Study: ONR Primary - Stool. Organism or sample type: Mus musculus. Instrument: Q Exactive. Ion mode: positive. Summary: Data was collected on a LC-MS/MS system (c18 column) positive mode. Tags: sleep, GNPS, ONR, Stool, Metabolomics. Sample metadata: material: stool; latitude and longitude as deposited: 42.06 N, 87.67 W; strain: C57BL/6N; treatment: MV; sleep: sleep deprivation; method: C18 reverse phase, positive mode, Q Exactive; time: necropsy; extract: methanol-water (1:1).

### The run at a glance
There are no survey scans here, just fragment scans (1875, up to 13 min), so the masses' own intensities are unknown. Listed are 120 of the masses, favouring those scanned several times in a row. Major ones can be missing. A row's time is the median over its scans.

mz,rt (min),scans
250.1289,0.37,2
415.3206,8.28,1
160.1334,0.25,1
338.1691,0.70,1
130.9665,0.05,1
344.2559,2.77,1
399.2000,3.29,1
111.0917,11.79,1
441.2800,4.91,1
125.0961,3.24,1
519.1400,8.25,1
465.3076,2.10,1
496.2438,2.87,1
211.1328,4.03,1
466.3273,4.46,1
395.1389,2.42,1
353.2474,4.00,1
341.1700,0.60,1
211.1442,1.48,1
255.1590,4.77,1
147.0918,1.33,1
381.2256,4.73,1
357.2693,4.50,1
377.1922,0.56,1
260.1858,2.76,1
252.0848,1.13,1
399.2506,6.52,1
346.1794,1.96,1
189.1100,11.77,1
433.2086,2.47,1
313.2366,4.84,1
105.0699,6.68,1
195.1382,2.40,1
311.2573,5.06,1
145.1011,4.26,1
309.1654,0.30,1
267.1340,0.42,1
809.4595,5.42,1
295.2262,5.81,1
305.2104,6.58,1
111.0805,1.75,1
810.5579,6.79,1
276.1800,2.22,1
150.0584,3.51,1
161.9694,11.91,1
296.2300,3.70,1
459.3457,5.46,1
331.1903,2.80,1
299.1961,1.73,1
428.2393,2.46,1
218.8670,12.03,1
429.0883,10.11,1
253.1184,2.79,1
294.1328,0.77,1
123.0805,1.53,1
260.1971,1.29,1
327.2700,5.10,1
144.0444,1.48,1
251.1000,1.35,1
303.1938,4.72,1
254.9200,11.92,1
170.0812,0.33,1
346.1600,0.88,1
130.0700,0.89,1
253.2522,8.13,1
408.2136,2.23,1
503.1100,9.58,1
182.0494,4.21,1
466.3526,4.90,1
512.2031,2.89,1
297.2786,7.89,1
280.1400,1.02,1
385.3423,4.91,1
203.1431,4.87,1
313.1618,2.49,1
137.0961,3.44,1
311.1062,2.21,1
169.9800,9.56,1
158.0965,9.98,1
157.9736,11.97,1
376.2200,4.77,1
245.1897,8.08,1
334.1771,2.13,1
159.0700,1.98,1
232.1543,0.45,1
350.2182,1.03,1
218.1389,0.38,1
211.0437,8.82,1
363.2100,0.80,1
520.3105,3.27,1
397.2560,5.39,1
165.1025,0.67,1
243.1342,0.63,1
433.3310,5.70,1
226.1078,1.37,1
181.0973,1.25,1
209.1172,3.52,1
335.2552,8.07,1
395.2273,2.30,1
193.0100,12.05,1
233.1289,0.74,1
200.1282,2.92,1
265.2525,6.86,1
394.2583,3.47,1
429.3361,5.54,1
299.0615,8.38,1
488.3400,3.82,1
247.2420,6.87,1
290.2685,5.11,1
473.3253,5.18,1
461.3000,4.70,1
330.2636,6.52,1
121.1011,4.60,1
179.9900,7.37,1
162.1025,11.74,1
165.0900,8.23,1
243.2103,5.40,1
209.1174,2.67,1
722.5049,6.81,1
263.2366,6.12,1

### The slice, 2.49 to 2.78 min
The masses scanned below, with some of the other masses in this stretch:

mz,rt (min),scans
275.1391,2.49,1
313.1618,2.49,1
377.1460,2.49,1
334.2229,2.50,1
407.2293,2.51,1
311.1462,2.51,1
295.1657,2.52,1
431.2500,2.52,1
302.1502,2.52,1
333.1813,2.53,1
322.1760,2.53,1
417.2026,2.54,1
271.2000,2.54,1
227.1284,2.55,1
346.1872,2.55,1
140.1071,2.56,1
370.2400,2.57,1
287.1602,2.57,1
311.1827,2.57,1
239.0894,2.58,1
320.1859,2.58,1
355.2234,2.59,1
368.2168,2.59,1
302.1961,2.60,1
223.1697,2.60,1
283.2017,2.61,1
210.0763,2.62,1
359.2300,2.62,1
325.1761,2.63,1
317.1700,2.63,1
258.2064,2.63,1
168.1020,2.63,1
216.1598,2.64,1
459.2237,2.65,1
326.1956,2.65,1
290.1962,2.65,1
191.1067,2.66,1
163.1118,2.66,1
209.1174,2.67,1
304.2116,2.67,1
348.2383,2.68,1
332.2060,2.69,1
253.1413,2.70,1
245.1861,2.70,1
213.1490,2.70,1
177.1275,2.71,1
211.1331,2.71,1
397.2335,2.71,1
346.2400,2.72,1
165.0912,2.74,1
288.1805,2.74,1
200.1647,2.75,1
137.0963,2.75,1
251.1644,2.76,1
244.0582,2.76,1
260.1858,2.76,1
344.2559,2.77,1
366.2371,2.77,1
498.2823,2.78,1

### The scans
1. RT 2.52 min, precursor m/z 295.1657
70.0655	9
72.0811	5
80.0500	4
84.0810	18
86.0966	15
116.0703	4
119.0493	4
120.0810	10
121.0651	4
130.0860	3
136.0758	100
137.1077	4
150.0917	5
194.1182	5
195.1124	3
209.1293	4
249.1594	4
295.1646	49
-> [M+H]+ of C15H22N2O4: H-Tyr-Ile-OH, CCC(C)C(NC(=O)C(N)Cc1ccc(O)cc1)C(=O)O, or an isomer much like it. (p = 0.90). Class: Carboxylic acids and derivatives.
Chance of each structure for C15H22N2O4 [M+H]+: H-Tyr-Ile-OH, CCC(C)C(NC(=O)C(N)Cc1ccc(O)cc1)C(=O)O: 0.08; H-Tyr-Leu-OH, CC(C)CC(NC(=O)C(N)Cc1ccc(O)cc1)C(=O)O: 0.08; other: 0.84
Annotated peaks: 70.0655 = C4H8N+; 72.0811 = C4H10N+; 84.0810 = C5H10N+; 86.0966 = C5H12N+; 119.0493 = C8H7O+ (loss of C7H16N2O3); 120.0810 = C8H10N+ (loss of C7H13NO4); 121.0651 = C8H9O+ (loss of C7H14N2O3); 136.0758 = C8H10NO+ (loss of C7H13NO3); 150.0917 = C9H12NO+ (loss of C6H11NO3); 194.1182 = C11H16NO2+ (loss of C4H7NO2); 249.1594 = C14H21N2O2+ (loss of CH2O2); 295.1646 = precursor

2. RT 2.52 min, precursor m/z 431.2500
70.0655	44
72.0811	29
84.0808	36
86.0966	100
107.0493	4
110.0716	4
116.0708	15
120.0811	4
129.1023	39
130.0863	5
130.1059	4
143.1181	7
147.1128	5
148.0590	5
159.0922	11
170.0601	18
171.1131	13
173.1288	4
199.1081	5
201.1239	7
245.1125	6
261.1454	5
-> [M+H]+ of C19H34N4O7; a weak lead is CCC(C)C(N)C(=O)NC(C)C(=O)NC(C(=O)NC(CCC(=O)O)C(=O)O)C(C)C or something close to it. (p = 0.51).
Annotated peaks: 70.0655 = C4H8N+; 72.0811 = C4H10N+; 84.0808 = C5H10N+; 86.0966 = C5H12N+; 107.0493 = C7H7O+; 110.0716 = C5H8N3+; 116.0708 = C5H10NO2+; 120.0811 = C8H10N+; 129.1023 = C6H13N2O+; 130.0863 = C6H12NO2+; 143.1181 = C7H15N2O+; 147.1128 = C6H15N2O2+; 159.0922 = C10H11N2+; 170.0601 = C11H8NO+; 171.1131 = C8H15N2O2+; 173.1288 = C8H17N2O2+; 199.1081 = C9H15N2O3+; 201.1239 = C9H17N2O3+; 245.1125 = C10H17N2O5+ (loss of C9H18N2O2); 261.1454 = C11H21N2O5+ (loss of C8H14N2O2)

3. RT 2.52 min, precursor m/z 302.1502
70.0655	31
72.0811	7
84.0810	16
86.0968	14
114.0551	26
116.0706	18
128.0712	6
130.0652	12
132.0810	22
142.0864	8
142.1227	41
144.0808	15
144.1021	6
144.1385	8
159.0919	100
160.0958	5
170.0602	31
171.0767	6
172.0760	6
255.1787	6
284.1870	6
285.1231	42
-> Composition C16H20N3O3+; not identified further. (p = 1.00). Class: Carboxylic acids and derivatives.
Annotated peaks: 70.0655 = C4H8N+; 72.0811 = C4H10N+; 84.0810 = C5H10N+; 86.0968 = C5H12N+; 114.0551 = C5H8NO2+ (loss of C11H12N2O); 116.0706 = C5H10NO2+ (loss of C11H10N2O); 128.0712 = C6H10NO2+ (loss of C10H10N2O); 130.0652 = C9H8N+ (loss of C7H12N2O3); 132.0810 = C9H10N+ (loss of C7H10N2O3); 142.0864 = C7H12NO2+ (loss of C9H8N2O); 142.1227 = C8H16NO+ (loss of C8H4N2O2); 144.0808 = C10H10N+ (loss of C6H10N2O3); 144.1021 = C7H14NO2+ (loss of C9H6N2O); 159.0919 = C10H11N2+ (loss of C6H9NO3); 170.0602 = C11H8NO+ (loss of C5H12N2O2); 171.0767 = C7H11N2O3+ (loss of C9H9N); 172.0760 = C11H10NO+ (loss of C5H10N2O2); 285.1231 = C16H17N2O3+ (loss of NH3)

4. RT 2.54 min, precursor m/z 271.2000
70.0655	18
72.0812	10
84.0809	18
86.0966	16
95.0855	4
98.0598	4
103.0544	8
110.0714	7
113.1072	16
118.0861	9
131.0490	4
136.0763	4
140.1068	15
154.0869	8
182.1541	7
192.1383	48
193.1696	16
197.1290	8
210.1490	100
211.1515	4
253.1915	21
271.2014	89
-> Ion formula probably C14H27N2O3+. (p = 0.50).
Annotated peaks: 70.0655 = C4H8N+; 72.0812 = C4H10N+ (loss of C10H17NO3); 84.0809 = C5H10N+ (loss of C9H17NO3); 86.0966 = C5H12N+ (loss of C9H15NO3); 103.0544 = C8H7+; 113.1072 = C6H13N2+ (loss of C8H14O3); 118.0861 = C5H12NO2+ (loss of C9H15NO); 136.0763 = C8H10NO+; 140.1068 = C8H14NO+ (loss of C6H13NO2); 154.0869 = C8H12NO2+ (loss of C6H15NO); 182.1541 = C11H20NO+ (loss of C3H7NO2); 192.1383 = C12H18NO+; 193.1696 = C12H21N2+ (loss of C2H6O3); 197.1290 = C10H17N2O2+ (loss of C4H10O); 210.1490 = C12H20NO2+ (loss of C2H7NO); 253.1915 = C14H25N2O2+ (loss of H2O); 271.2014 = precursor

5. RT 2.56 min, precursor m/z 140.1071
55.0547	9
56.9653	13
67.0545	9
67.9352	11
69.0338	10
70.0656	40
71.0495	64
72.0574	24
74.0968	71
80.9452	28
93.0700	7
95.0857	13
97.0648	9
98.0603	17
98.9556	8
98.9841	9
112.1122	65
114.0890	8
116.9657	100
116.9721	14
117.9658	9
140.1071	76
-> Likely formula C8H13NO ([M+H]+, ion C8H14NO+). (p = 0.90).
Annotated peaks: 55.0547 = C4H7+ (loss of C4H7NO); 67.0545 = C5H7+ (loss of C3H7NO); 69.0338 = C4H5O+ (loss of C4H9N); 70.0656 = C4H8N+ (loss of C4H6O); 71.0495 = C4H7O+ (loss of C4H7N); 74.0968 = C4H12N+ (loss of C4H2O); 93.0700 = C7H9+ (loss of CH5NO); 95.0857 = C7H11+ (loss of CH3NO); 97.0648 = C6H9O+ (loss of C2H5N); 98.0603 = C5H8NO+ (loss of C3H6); 112.1122 = C7H14N+ (loss of CO); 140.1071 = precursor

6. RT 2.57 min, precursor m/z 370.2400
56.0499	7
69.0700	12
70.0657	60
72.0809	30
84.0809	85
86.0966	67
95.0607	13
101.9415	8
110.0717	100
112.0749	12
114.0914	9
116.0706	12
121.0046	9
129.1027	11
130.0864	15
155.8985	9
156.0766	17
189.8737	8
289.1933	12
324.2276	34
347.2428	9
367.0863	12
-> Fragments with one fitting formula: 156.0766 C6H10N3O2+, 130.0864 C6H12NO2+, 129.1027 C6H13N2O+, 116.0706 C5H10NO2+, 114.0914 C6H12NO+, 95.0607 C5H7N2+, 86.0966 C5H12N+, 84.0809 C5H10N+, 72.0809 C4H10N+, 70.0657 C4H8N+, 69.0700 C5H9+, 56.0499 C3H6N+. Commonly read as 86.0966 (leucine or isoleucine immonium), 84.0809 (lysine or pipecolate immonium), 70.0657 (proline immonium), though other structures fit.

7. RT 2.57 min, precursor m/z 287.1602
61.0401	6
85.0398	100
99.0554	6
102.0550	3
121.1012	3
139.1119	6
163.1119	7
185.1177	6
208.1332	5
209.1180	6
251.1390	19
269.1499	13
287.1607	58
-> Ion formula probably C13H23N2O5+. (p = 0.72).
Annotated peaks: 85.0398 = C3H5N2O+; 99.0554 = C4H7N2O+ (loss of C9H16O4); 139.1119 = C9H15O+ (loss of C4H8N2O4); 163.1119 = C11H15O+ (loss of C2H8N2O4); 185.1177 = C10H17O3+ (loss of C3H6N2O2); 208.1332 = C12H18NO2+ (loss of CH5NO3); 209.1180 = C12H17O3+ (loss of CH6N2O2); 251.1390 = C13H19N2O3+ (loss of 2 H2O); 269.1499 = C13H21N2O4+ (loss of H2O); 287.1607 = precursor

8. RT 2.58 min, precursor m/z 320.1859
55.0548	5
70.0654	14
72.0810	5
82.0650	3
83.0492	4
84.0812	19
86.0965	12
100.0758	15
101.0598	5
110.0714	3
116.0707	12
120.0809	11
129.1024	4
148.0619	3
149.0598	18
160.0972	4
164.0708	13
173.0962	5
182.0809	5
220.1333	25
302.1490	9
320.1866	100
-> Composition C18H26NO4+; not identified further. (p = 0.94).
Annotated peaks: 55.0548 = C4H7+; 70.0654 = C4H8N+; 72.0810 = C4H10N+; 82.0650 = C5H8N+; 83.0492 = C5H7O+; 84.0812 = C5H10N+; 86.0965 = C5H12N+; 100.0758 = C5H10NO+; 101.0598 = C5H9O2+; 116.0707 = C5H10NO2+; 120.0809 = C8H10N+; 149.0598 = C9H9O2+ (loss of C9H17NO2); 160.0972 = C7H14NO3+ (loss of C11H12O); 164.0708 = C9H10NO2+ (loss of C9H16O2); 173.0962 = C12H13O+ (loss of C6H13NO3); 182.0809 = C9H12NO3+ (loss of C9H14O); 220.1333 = C13H18NO2+ (loss of C5H8O2); 320.1866 = precursor

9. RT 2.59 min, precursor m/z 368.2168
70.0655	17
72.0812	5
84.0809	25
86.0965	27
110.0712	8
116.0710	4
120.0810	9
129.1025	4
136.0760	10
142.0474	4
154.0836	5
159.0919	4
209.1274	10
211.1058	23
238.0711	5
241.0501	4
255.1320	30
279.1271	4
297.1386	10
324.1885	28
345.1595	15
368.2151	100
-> Likely formula C16H31N3O5 ([M+Na]+, ion C16H31N3NaO5+). (p = 0.95). Class: Polypeptides.
Annotated peaks: 70.0655 = C4H8N+; 72.0812 = C4H10N+; 84.0809 = C5H10N+; 86.0965 = C5H12N+; 110.0712 = C5H8N3+; 116.0710 = C5H10NO2+; 120.0810 = C8H10N+; 129.1025 = C6H13N2O+; 136.0760 = C8H10NO+; 142.0474 = C4H9NNaO3+; 154.0836 = C6H13NNaO2+; 159.0919 = C10H11N2+; 211.1058 = C8H16N2NaO3+ (loss of C8H15NO2); 255.1320 = C10H20N2NaO4+ (loss of C6H11NO); 324.1885 = C14H27N3NaO4+ (loss of C2H4O); 368.2151 = precursor

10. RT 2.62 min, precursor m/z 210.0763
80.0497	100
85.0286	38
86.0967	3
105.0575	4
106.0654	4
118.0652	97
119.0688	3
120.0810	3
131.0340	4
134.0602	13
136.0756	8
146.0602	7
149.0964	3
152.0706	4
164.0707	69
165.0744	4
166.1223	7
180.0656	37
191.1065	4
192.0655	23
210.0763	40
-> Composition C10H12NO4+; not identified further. (p = 1.00).
Annotated peaks: 80.0497 = C5H6N+ (loss of C5H6O4); 85.0286 = C4H5O2+ (loss of C6H7NO2); 118.0652 = C8H8N+ (loss of C2H4O4); 131.0340 = C5H7O4+ (loss of C5H5N); 134.0602 = C8H8NO+ (loss of C2H4O3); 136.0756 = C8H10NO+ (loss of C2H2O3); 146.0602 = C9H8NO+ (loss of CH2O2 + H2O); 164.0707 = C9H10NO2+ (loss of CH2O2); 180.0656 = C9H10NO3+ (loss of CH2O); 192.0655 = C10H10NO3+ (loss of H2O); 210.0763 = precursor

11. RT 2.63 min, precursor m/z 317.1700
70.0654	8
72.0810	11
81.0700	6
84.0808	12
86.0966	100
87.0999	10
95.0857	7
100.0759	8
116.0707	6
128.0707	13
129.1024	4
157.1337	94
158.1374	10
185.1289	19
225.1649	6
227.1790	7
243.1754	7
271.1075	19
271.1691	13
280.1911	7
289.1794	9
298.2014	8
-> Likely formula C14H24N2O6 ([M+H]+, ion C14H25N2O6+). (p = 0.82). Class: Carboxylic acids and derivatives.
Annotated peaks: 70.0654 = C4H8N+; 72.0810 = C4H10N+; 81.0700 = C6H9+; 84.0808 = C5H10N+; 86.0966 = C5H12N+; 95.0857 = C7H11+; 100.0759 = C5H10NO+; 116.0707 = C5H10NO2+; 128.0707 = C6H10NO2+ (loss of C8H15NO4); 157.1337 = C8H17N2O+ (loss of C6H8O5); 185.1289 = C9H17N2O2+ (loss of C5H8O4)

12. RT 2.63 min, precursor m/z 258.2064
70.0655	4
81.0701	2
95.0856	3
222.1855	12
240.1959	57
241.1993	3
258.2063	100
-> Likely formula C14H27NO3 ([M+H]+, ion C14H28NO3+). (p = 0.95).
Chance of each structure for C14H27NO3 [M+H]+: CC1NC(CCCCCCCC(=O)O)CCC1O: 0.21; other: 0.79
Annotated peaks: 70.0655 = C4H8N+ (loss of C10H20O3); 95.0856 = C7H11+ (loss of C7H17NO3); 222.1855 = C14H24NO+ (loss of 2 H2O); 240.1959 = C14H26NO2+ (loss of H2O); 258.2063 = precursor

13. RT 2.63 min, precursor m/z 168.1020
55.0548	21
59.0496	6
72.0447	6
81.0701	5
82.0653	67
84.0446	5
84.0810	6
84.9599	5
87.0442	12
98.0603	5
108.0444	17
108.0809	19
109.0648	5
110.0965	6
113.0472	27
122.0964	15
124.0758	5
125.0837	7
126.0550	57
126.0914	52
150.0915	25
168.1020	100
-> Composition C9H14NO2+; not identified further. (p = 0.92).
Annotated peaks: 55.0548 = C4H7+ (loss of C5H7NO2); 59.0496 = C3H7O+ (loss of C6H7NO); 72.0447 = C3H6NO+ (loss of C6H8O); 81.0701 = C6H9+ (loss of C3H5NO2); 82.0653 = C5H8N+ (loss of C4H6O2); 84.0446 = C4H6NO+ (loss of C5H8O); 84.0810 = C5H10N+ (loss of C4H4O2); 87.0442 = C4H7O2+ (loss of C5H7N); 98.0603 = C5H8NO+ (loss of C4H6O); 108.0444 = C6H6NO+ (loss of C3H8O); 108.0809 = C7H10N+ (loss of C2H4O2); 109.0648 = C7H9O+ (loss of C2H5NO); 110.0965 = C7H12N+ (loss of C2H2O2); 122.0964 = C8H12N+ (loss of CH2O2); 124.0758 = C7H10NO+ (loss of C2H4O); 126.0550 = C6H8NO2+ (loss of C3H6); 126.0914 = C7H12NO+ (loss of C2H2O); 150.0915 = C9H12NO+ (loss of H2O); 168.1020 = precursor

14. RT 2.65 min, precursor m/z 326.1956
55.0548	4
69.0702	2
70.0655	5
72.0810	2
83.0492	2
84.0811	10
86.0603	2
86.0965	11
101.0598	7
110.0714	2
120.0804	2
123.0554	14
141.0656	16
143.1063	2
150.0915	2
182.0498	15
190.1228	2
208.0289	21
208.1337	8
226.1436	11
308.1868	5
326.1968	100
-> Ion formula probably C17H28NO5+. This ion alone may not settle the call. (p = 0.74).
Annotated peaks: 55.0548 = C4H7+; 69.0702 = C5H9+; 70.0655 = C4H8N+; 72.0810 = C4H10N+; 83.0492 = C5H7O+; 84.0811 = C5H10N+; 86.0603 = C4H8NO+; 86.0965 = C5H12N+; 101.0598 = C5H9O2+; 120.0804 = C8H10N+; 143.1063 = C8H15O2+ (loss of C9H13NO3); 150.0915 = C9H12NO+ (loss of C8H16O4); 190.1228 = C12H16NO+ (loss of C5H12O4); 208.1337 = C12H18NO2+ (loss of C5H10O3); 226.1436 = C12H20NO3+ (loss of C5H8O2); 308.1868 = C17H26NO4+ (loss of H2O); 326.1968 = precursor

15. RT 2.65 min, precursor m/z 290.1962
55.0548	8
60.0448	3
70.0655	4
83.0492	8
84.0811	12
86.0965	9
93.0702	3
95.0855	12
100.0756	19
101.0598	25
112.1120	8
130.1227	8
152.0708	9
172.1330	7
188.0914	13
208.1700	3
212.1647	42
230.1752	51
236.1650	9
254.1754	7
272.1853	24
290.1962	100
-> Likely formula C14H27NO5 ([M+H]+, ion C14H28NO5+). (p = 0.95).
Annotated peaks: 55.0548 = C4H7+; 60.0448 = C2H6NO+; 70.0655 = C4H8N+; 83.0492 = C5H7O+; 84.0811 = C5H10N+; 86.0965 = C5H12N+; 93.0702 = C7H9+; 95.0855 = C7H11+ (loss of C7H17NO5); 100.0756 = C5H10NO+ (loss of C9H18O4); 101.0598 = C5H9O2+ (loss of C9H19NO3); 112.1120 = C7H14N+ (loss of C7H14O5); 130.1227 = C7H16NO+ (loss of C7H12O4); 152.0708 = C8H10NO2+; 172.1330 = C9H18NO2+ (loss of C5H10O3); 188.0914 = C8H14NO4+ (loss of C6H14O); 208.1700 = C13H22NO+; 212.1647 = C12H22NO2+ (loss of C2H6O3); 230.1752 = C12H24NO3+ (loss of C2H4O2); 236.1650 = C14H22NO2+ (loss of 3 H2O); 254.1754 = C14H24NO3+ (loss of 2 H2O); 272.1853 = C14H26NO4+ (loss of H2O); 290.1962 = precursor

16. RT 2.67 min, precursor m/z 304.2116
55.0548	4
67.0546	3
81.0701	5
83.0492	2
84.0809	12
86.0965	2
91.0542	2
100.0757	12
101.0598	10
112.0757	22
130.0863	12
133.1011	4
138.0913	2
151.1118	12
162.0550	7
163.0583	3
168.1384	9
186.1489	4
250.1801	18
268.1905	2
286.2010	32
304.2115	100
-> Likely formula C15H29NO5 ([M+H]+, ion C15H30NO5+). (p = 0.99). Class: Fatty Acyls.
Chance of each structure for C15H29NO5 [M+H]+: O=C(O)CCCCCCCC(O)CNCCCCC(=O)O (in silico): 0.11; other: 0.89
Annotated peaks: 55.0548 = C4H7+; 67.0546 = C5H7+; 81.0701 = C6H9+; 83.0492 = C5H7O+; 84.0809 = C5H10N+; 86.0965 = C5H12N+; 91.0542 = C7H7+; 100.0757 = C5H10NO+; 101.0598 = C5H9O2+; 112.0757 = C6H10NO+ (loss of C9H20O4); 130.0863 = C6H12NO2+ (loss of C9H18O3); 133.1011 = C10H13+; 138.0913 = C8H12NO+; 151.1118 = C10H15O+; 168.1384 = C10H18NO+ (loss of C5H12O4); 186.1489 = C10H20NO2+ (loss of C5H10O3); 250.1801 = C15H24NO2+ (loss of 3 H2O); 268.1905 = C15H26NO3+ (loss of 2 H2O); 286.2010 = C15H28NO4+ (loss of H2O); 304.2115 = precursor

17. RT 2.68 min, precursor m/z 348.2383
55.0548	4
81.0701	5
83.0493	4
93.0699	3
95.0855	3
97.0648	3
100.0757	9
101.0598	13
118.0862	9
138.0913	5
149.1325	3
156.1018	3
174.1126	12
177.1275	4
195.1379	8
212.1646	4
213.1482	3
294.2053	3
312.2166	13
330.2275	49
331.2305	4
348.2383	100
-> Likely formula C17H33NO6 ([M+H]+, ion C17H34NO6+). (p = 0.84). Class: Fatty Acyls.
Annotated peaks: 55.0548 = C4H7+; 81.0701 = C6H9+; 83.0493 = C5H7O+; 93.0699 = C7H9+; 95.0855 = C7H11+; 97.0648 = C6H9O+; 100.0757 = C5H10NO+; 101.0598 = C5H9O2+; 118.0862 = C5H12NO2+; 138.0913 = C8H12NO+; 149.1325 = C11H17+; 156.1018 = C8H14NO2+ (loss of C9H20O4); 174.1126 = C8H16NO3+ (loss of C9H18O3); 177.1275 = C12H17O+; 212.1646 = C12H22NO2+ (loss of C5H12O4); 213.1482 = C12H21O3+ (loss of C5H13NO3); 294.2053 = C17H28NO3+ (loss of 3 H2O); 312.2166 = C17H30NO4+ (loss of 2 H2O); 330.2275 = C17H32NO5+ (loss of H2O); 348.2383 = precursor

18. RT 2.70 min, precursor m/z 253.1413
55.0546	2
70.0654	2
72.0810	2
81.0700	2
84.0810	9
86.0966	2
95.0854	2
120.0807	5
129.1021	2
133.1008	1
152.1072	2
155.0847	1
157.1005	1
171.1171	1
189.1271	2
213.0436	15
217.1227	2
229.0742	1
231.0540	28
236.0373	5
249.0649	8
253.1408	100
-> Fragments with one fitting formula: 129.1021 C6H13N2O+, 120.0807 C8H10N+, 95.0854 C7H11+, 86.0966 C5H12N+, 84.0810 C5H10N+, 81.0700 C6H9+, 72.0810 C4H10N+, 70.0654 C4H8N+, 55.0546 C4H7+. Commonly read as 120.0807 (phenylalanine immonium), 84.0810 (lysine or pipecolate immonium), though other structures fit.

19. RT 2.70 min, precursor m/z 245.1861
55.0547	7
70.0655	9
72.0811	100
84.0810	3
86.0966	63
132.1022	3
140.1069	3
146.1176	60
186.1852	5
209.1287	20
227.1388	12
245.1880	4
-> Likely formula C12H24N2O3 ([M+H]+, ion C12H25N2O3+). (p = 0.98). Class: Carboxylic acids and derivatives.
Annotated peaks: 55.0547 = C4H7+ (loss of C8H18N2O3); 70.0655 = C4H8N+ (loss of C8H17NO3); 72.0811 = C4H10N+ (loss of C8H15NO3); 86.0966 = C5H12N+ (loss of C7H13NO3); 146.1176 = C7H16NO2+ (loss of C5H9NO); 186.1852 = C11H24NO+ (loss of CHNO2); 245.1880 = precursor

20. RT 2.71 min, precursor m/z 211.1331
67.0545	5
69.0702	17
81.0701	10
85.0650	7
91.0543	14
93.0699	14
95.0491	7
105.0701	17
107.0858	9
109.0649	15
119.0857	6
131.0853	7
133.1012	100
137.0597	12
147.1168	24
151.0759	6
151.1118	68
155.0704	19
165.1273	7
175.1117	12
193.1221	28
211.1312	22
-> Putatively Jasmonic acid (C12H18O3, [M+H]+): C1CC(CC(=O)O)C(CC=CCC)C1=O. Class: Fatty Acyls.
Annotated peaks: 67.0545 = C5H7+ (loss of C7H12O3); 69.0702 = C5H9+ from *CC=CCC; 81.0701 = C6H9+ (loss of C6H10O3); 85.0650 = C5H9O+ (loss of C7H10O2); 91.0543 = C7H7+ (loss of C5H12O3); 93.0699 = C7H9+ (loss of C5H10O3); 95.0491 = C6H7O+ (loss of C6H12O2); 105.0701 = C8H9+ (loss of C4H10O3); 107.0858 = C8H11+ (loss of C4H8O3); 109.0649 = C7H9O+ (loss of C5H10O2); 119.0857 = C9H11+ (loss of C3H8O3); 131.0853 = C10H11+; 133.1012 = C10H13+ (loss of C2H6O3); 137.0597 = C8H9O2+ (loss of C4H10O); 147.1168 = C11H15+ (loss of CH2O2 + H2O); 151.0759 = C9H11O2+ (loss of C3H8O); 151.1118 = C10H15O+ from *C1CCC(=O)C1CC=CCC; 155.0704 = C8H11O3+ from *CC1C(=O)CCC1CC(=O)O; 165.1273 = C11H17O+ (loss of CH2O2); 175.1117 = C12H15O+ (loss of 2 H2O); 193.1221 = C12H17O2+ (loss of H2O); 211.1312 = precursor

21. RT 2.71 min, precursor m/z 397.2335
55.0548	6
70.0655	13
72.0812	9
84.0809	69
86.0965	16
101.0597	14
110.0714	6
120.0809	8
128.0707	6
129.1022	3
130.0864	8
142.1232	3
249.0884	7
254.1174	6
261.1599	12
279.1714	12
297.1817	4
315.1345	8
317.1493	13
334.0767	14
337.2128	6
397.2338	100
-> Fragments with one fitting formula: 142.1232 C8H16NO+, 130.0864 C6H12NO2+, 128.0707 C6H10NO2+, 120.0809 C8H10N+, 110.0714 C5H8N3+, 101.0597 C5H9O2+, 86.0965 C5H12N+, 84.0809 C5H10N+, 72.0812 C4H10N+, 70.0655 C4H8N+, 55.0548 C4H7+. Commonly read as 86.0965 (leucine or isoleucine immonium), 84.0809 (lysine or pipecolate immonium), 70.0655 (proline immonium), though other structures fit. Formula candidates: C20H33N2O6+ 0.31; C19H30N6NaO2+ 0.21.

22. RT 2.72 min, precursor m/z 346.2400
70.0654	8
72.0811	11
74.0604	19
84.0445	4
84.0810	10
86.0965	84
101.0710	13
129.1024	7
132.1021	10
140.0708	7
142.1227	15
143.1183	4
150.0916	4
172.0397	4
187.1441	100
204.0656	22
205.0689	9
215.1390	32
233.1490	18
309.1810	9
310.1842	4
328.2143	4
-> Fragments with one fitting formula: 142.1227 C8H16NO+, 140.0708 C7H10NO2+, 132.1021 C6H14NO2+, 129.1024 C6H13N2O+, 101.0710 C4H9N2O+, 86.0965 C5H12N+, 84.0810 C5H10N+, 74.0604 C3H8NO+, 72.0811 C4H10N+, 70.0654 C4H8N+. Commonly read as 86.0965 (leucine or isoleucine immonium), though other structures fit.

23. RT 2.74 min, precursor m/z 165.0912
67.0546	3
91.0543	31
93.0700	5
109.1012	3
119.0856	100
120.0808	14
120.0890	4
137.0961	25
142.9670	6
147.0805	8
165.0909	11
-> Precursor ion composition C10H13O2+; no structure assigned.
Annotated peaks: 91.0543 = C7H7+ (loss of C3H6O2); 93.0700 = C7H9+ (loss of C3H4O2); 119.0856 = C9H11+ (loss of CH2O2); 137.0961 = C9H13O+ (loss of CO); 147.0805 = C10H11O+ (loss of H2O); 165.0909 = precursor

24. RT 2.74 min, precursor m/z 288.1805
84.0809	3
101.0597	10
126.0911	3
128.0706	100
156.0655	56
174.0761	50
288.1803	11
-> Likely formula C14H25NO5 ([M+H]+, ion C14H26NO5+). (p = 0.90). Class: Carboxylic acids and derivatives.
Annotated peaks: 101.0597 = C5H9O2+ (loss of C9H17NO3); 128.0706 = C6H10NO2+ (loss of C8H16O3); 156.0655 = C7H10NO3+ (loss of C7H16O2); 174.0761 = C7H12NO4+ (loss of C7H14O); 288.1803 = precursor

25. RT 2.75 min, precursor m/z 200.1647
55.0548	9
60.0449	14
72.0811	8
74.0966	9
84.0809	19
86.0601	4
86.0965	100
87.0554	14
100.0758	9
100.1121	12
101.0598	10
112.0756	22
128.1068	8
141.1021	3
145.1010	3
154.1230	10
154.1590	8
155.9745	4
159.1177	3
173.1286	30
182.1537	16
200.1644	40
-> Composition C11H22NO2+; not identified further. (p = 0.99).
Annotated peaks: 55.0548 = C4H7+ (loss of C7H15NO2); 60.0449 = C2H6NO+ (loss of C9H16O); 72.0811 = C4H10N+ (loss of C7H12O2); 74.0966 = C4H12N+ (loss of C7H10O2); 84.0809 = C5H10N+ (loss of C6H12O2); 86.0965 = C5H12N+ (loss of C6H10O2); 100.0758 = C5H10NO+ (loss of C6H12O); 100.1121 = C6H14N+ (loss of C5H8O2); 101.0598 = C5H9O2+ (loss of C6H13N); 112.0756 = C6H10NO+ (loss of C5H12O); 128.1068 = C7H14NO+ (loss of C4H8O); 154.1230 = C9H16NO+ (loss of C2H6O); 154.1590 = C10H20N+ (loss of CH2O2); 182.1537 = C11H20NO+ (loss of H2O); 200.1644 = precursor

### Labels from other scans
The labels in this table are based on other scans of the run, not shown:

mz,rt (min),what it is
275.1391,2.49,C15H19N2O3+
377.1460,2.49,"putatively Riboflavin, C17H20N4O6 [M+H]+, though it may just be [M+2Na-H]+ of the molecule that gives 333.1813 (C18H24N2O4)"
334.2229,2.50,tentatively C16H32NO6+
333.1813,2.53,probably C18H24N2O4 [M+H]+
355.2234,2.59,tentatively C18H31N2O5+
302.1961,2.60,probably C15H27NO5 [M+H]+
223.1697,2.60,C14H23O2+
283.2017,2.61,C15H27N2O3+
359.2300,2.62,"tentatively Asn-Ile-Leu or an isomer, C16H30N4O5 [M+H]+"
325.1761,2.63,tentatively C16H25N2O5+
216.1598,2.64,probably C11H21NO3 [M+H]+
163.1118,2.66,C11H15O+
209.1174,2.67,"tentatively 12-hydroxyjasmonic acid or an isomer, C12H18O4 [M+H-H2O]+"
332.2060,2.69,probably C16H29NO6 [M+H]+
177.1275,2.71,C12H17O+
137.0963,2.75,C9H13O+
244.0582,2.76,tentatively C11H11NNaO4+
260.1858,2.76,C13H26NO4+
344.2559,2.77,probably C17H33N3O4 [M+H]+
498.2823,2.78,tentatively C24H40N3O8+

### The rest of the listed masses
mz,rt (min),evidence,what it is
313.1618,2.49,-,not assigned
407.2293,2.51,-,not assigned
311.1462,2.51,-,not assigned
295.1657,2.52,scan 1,"H-Tyr-Ile-OH or an isomer, C15H22N2O4 [M+H]+"
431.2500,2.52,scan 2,"tentatively CCC(C)C(N)C(=O)NC(C)C(=O)NC(C(=O)NC(CCC(=O)O)C(=O)O)C(C)C or an isomer, C19H34N4O7 [M+H]+"
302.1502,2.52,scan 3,C16H20N3O3+
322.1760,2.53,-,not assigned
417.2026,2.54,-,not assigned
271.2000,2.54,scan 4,tentatively C14H27N2O3+
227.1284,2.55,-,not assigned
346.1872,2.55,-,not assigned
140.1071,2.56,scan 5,probably C8H13NO [M+H]+
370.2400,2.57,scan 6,not assigned
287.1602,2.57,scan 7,tentatively C13H23N2O5+
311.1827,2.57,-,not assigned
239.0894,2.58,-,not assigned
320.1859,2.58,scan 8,C18H26NO4+
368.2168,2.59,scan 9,probably C16H31N3O5 [M+Na]+
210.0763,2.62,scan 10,C10H12NO4+
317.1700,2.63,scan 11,probably C14H24N2O6 [M+H]+
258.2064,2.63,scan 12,probably C14H27NO3 [M+H]+
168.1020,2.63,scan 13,C9H14NO2+
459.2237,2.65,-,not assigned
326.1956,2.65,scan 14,tentatively C17H28NO5+
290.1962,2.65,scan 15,probably C14H27NO5 [M+H]+
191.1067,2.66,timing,probably [M+H-2H2O]+ of the molecule that gives 209.1174 (tentatively 12-hydroxyjasmonic acid or an isomer)
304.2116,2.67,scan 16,probably C15H29NO5 [M+H]+
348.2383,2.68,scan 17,probably C17H33NO6 [M+H]+
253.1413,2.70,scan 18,not assigned
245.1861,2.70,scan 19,probably C12H24N2O3 [M+H]+
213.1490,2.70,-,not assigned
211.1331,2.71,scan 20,"putatively Jasmonic acid, C12H18O3 [M+H]+"
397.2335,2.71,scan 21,not assigned
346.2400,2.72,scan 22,not assigned
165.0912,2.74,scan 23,C10H13O2+
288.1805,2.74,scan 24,probably C14H25NO5 [M+H]+
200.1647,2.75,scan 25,C11H22NO2+
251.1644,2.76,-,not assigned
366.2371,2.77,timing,probably [M+Na]+ of the molecule that gives 344.2559 (C17H33N3O4)

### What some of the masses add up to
- At 2.67 min, 2 masses probably come from one molecule, tentatively 12-hydroxyjasmonic acid or an isomer (C12H18O4): 209.1174 [M+H-H2O]+ and 191.1067 [M+H-2H2O]+.
- At 2.77 min, 2 masses probably come from one molecule, C17H33N3O4: 344.2559 [M+H]+ and 366.2371 [M+Na]+.